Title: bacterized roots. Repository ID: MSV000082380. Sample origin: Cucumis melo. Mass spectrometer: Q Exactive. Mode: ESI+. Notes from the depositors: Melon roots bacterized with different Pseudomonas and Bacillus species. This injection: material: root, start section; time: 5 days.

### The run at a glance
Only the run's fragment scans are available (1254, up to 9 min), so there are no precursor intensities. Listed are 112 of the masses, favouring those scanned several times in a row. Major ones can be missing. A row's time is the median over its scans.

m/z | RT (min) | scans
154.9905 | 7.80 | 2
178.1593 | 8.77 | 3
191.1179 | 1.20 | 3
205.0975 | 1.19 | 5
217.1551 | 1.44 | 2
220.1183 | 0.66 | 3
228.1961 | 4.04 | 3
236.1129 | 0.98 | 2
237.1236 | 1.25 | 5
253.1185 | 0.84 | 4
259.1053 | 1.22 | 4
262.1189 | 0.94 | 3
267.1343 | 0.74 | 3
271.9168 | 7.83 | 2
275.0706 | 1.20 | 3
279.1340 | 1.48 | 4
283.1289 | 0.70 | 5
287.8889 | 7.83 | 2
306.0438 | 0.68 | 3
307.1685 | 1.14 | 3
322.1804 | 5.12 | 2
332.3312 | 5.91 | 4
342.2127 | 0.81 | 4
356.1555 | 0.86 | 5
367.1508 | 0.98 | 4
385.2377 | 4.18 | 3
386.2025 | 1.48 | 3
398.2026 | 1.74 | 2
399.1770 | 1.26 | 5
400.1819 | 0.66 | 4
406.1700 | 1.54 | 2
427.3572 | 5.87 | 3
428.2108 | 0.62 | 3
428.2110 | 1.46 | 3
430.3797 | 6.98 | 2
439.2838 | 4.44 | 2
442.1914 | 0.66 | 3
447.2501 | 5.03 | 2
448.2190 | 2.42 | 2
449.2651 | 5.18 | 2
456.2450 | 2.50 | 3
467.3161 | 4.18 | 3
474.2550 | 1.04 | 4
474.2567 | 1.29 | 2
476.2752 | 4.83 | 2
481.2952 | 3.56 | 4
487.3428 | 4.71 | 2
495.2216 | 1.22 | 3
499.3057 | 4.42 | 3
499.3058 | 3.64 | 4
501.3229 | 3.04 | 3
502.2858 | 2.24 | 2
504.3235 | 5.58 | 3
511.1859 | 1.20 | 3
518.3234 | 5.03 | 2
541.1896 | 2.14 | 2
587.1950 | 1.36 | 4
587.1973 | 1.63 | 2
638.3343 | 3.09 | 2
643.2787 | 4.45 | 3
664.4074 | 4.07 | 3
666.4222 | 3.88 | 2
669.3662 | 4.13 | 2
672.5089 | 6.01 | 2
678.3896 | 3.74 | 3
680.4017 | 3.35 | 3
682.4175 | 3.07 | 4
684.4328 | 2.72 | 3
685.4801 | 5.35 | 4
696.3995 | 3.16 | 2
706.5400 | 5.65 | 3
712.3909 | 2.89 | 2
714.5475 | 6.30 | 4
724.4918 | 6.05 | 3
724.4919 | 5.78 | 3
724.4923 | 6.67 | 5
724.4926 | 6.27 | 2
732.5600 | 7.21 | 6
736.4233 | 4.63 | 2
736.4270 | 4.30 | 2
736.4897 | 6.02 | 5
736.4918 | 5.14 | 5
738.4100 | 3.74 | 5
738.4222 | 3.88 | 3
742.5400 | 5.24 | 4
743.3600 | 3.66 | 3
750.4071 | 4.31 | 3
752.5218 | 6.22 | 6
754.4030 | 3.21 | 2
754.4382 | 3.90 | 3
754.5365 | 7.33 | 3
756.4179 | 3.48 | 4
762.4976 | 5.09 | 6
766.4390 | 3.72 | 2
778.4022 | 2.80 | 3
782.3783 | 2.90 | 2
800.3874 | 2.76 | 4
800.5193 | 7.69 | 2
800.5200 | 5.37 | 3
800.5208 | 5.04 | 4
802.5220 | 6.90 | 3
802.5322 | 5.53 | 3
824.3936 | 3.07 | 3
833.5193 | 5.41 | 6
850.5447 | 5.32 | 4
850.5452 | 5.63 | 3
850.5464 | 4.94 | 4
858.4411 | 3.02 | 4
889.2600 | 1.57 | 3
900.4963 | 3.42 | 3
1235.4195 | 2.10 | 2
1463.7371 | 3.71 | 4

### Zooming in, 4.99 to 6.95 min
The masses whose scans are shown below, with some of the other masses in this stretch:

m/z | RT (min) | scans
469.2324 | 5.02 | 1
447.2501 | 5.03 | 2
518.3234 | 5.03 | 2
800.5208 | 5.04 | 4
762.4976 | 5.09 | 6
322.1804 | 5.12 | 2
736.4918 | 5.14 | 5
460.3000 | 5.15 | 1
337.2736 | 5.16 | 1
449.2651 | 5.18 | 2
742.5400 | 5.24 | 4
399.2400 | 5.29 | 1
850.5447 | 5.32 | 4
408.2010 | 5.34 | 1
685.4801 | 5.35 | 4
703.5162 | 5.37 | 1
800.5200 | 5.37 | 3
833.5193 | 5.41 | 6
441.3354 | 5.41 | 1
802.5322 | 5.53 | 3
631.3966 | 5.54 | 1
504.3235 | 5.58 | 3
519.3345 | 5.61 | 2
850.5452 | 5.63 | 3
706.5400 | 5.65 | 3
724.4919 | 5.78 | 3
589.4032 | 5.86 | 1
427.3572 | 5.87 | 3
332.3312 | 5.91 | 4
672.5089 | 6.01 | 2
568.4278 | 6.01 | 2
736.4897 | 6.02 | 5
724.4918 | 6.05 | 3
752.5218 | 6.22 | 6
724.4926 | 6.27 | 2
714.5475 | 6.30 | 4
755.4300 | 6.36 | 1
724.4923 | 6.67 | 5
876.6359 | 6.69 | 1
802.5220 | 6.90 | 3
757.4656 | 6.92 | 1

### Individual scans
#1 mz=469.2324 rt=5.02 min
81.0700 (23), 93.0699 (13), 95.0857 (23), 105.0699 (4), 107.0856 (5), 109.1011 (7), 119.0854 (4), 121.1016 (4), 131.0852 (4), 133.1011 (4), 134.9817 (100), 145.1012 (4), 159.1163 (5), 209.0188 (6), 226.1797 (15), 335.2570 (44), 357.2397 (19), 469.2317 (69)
Ion C22H39NaO7P+, likely [M+Na]+ of C22H39O7P; structure open.

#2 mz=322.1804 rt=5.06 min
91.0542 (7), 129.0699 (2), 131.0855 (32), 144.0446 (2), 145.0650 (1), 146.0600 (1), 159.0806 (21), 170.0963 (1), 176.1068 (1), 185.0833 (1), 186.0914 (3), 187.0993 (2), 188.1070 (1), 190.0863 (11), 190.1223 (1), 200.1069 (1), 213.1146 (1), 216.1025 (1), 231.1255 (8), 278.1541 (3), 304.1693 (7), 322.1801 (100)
Ion C21H24NO2+, likely [M+H]+ of C21H23NO2; structure open.

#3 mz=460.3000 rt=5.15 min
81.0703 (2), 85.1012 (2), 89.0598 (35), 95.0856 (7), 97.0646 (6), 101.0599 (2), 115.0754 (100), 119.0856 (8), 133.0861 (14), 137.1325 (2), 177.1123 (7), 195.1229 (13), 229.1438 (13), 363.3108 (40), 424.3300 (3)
Small ions: 133.0861 C6H13O3+, 119.0856 C9H11+, 115.0754 C6H11O2+, 95.0856 C7H11+, 89.0598 C4H9O2+. Often a marker: 89.0598 (polyethylene glycol unit); isomers are possible. No confident formula. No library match.

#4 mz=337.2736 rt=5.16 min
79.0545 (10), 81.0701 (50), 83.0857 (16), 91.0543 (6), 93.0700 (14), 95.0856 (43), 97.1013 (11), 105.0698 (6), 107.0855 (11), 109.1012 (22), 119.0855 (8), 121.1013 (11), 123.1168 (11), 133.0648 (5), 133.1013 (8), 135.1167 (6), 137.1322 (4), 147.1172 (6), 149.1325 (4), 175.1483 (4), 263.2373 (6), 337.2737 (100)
Ion formula C21H37O3+; adduct and structure open.

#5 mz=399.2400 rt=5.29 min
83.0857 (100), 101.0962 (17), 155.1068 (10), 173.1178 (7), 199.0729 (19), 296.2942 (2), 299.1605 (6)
Small ions: 173.1178 C9H17O3+, 155.1068 C9H15O2+, 101.0962 C6H13O+, 83.0857 C6H11+. Candidate ion formulas, none certain: C22H31N4O3+, score 0.16. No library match.

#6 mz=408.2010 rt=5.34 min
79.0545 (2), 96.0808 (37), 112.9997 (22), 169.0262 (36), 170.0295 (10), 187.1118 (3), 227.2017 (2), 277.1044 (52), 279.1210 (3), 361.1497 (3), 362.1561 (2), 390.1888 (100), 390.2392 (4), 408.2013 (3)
Small ions: 96.0808 C6H10N+. Candidate ion formulas, none certain: C19H31NNaO7+, score 0.56. The first would be C19H31NO7 as [M+Na]+. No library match.

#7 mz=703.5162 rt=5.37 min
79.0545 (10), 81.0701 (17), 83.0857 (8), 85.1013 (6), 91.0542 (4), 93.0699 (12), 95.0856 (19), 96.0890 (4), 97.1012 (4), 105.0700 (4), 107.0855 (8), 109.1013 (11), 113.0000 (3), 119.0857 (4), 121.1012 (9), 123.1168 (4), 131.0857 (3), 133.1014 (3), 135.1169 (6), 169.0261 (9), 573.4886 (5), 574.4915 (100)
Small ions: 109.1013 C8H13+, 95.0856 C7H11+, 93.0699 C7H9+, 81.0701 C6H9+, 79.0545 C6H7+. No confident formula. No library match.

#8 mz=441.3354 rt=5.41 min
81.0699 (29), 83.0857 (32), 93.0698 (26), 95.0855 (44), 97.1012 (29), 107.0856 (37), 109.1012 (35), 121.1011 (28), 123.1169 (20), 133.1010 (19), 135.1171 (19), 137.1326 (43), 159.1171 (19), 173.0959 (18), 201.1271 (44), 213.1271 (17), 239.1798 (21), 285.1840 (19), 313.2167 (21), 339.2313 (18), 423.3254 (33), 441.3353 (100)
Ion formula C29H45O3+; adduct and structure open.

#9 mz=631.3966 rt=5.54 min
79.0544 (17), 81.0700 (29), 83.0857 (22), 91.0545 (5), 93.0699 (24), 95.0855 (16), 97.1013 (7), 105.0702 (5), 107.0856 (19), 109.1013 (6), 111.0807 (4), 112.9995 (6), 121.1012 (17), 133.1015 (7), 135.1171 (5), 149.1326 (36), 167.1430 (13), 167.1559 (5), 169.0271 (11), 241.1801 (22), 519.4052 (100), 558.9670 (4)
Small ions: 149.1326 C11H17+, 107.0856 C8H11+, 93.0699 C7H9+, 83.0857 C6H11+, 81.0700 C6H9+. Candidate ion formulas, none certain: C33H60O9P+, score 0.36; C35H55N2O8+, score 0.24. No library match.

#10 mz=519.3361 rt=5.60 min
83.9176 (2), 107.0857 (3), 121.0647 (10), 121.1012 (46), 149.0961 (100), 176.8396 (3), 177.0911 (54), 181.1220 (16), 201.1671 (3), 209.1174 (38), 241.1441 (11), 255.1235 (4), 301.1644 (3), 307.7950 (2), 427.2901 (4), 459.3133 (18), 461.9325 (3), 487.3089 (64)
Neutral losses: CH4O to 487.3089, C2H4O2 to 459.3133. Small ions: 149.0961 C10H13O+, 121.1012 C9H13+, 121.0647 C8H9O+. Candidate ion formulas, none certain: C27H51O7S+, score 0.24. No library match.

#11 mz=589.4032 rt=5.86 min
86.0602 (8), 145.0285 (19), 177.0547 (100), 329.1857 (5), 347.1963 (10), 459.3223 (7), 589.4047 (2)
Small ions: 86.0602 C4H8NO+. Candidate ion formulas, none certain: C34H57N2O4S+, score 0.84. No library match.

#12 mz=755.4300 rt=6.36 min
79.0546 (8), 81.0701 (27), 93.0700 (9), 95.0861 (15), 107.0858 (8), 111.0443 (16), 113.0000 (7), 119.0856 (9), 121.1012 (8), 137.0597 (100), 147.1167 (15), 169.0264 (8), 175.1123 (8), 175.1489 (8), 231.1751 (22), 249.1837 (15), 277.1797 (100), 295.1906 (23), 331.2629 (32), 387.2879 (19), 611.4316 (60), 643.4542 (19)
Small ions: 147.1167 C11H15+, 111.0443 C6H7O2+, 95.0861 C7H11+, 93.0700 C7H9+, 81.0701 C6H9+. No confident formula. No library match.

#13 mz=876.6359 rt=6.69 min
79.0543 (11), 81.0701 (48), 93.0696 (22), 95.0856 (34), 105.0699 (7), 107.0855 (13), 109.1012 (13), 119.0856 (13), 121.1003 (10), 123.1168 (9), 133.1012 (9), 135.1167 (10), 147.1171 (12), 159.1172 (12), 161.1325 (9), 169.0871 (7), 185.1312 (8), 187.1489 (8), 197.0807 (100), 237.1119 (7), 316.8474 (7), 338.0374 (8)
Small ions: 119.0856 C9H11+, 107.0855 C8H11+, 95.0856 C7H11+, 93.0696 C7H9+, 81.0701 C6H9+. No confident formula. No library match.

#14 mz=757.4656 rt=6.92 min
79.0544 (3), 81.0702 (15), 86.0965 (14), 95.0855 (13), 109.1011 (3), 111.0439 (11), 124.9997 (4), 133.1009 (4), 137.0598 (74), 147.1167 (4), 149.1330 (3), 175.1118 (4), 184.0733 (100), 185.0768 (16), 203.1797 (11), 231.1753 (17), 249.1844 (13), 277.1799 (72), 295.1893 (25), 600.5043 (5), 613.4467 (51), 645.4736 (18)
Small ions: 111.0439 C6H7O2+, 95.0855 C7H11+, 86.0965 C5H12N+, 81.0702 C6H9+. No confident formula. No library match.

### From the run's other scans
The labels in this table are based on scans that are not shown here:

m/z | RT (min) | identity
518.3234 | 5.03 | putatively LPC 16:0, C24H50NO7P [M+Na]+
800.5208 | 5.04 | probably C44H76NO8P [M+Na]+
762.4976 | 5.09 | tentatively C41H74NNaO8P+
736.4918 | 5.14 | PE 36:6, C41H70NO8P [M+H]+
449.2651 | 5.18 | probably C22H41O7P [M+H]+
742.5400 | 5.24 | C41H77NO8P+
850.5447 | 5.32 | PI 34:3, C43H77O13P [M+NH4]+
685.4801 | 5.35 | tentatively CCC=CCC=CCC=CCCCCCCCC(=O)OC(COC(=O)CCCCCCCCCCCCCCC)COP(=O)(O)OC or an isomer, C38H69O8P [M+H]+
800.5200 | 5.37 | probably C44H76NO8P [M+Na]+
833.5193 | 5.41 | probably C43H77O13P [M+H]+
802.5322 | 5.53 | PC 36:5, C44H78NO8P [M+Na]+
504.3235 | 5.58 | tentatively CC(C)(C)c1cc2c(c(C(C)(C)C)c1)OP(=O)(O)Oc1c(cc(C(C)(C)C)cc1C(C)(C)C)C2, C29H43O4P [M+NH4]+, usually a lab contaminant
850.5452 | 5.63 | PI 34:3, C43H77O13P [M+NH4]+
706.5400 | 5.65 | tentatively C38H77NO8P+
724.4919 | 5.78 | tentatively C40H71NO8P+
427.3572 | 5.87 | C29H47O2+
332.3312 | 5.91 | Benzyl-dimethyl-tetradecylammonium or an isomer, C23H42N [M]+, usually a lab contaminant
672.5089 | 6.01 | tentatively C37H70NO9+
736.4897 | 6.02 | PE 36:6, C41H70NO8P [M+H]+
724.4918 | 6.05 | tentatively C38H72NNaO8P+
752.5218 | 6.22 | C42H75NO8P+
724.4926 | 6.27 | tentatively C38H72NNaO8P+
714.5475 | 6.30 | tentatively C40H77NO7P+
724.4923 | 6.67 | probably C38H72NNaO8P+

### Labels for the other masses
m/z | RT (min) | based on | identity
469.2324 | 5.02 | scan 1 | probably C22H39O7P [M+Na]+
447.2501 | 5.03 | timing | probably [M+H]+ of the molecule that gives 469.2324 (C22H39O7P)
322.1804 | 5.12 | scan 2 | probably C21H23NO2 [M+H]+
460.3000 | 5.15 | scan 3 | unlabelled
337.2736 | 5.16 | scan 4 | C21H37O3+
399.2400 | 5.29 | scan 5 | unlabelled
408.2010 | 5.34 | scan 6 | unlabelled
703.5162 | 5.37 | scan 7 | unlabelled
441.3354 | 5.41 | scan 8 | C29H45O3+
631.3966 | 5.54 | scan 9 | unlabelled
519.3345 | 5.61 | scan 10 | unlabelled
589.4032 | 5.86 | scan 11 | unlabelled
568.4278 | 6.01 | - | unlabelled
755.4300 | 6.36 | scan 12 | unlabelled
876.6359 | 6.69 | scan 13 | unlabelled
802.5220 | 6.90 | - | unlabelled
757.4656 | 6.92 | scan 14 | unlabelled

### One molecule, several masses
- At 5.02 min, 2 masses probably come from one molecule, C22H39O7P: 469.2324 [M+Na]+ and 447.2501 [M+H]+.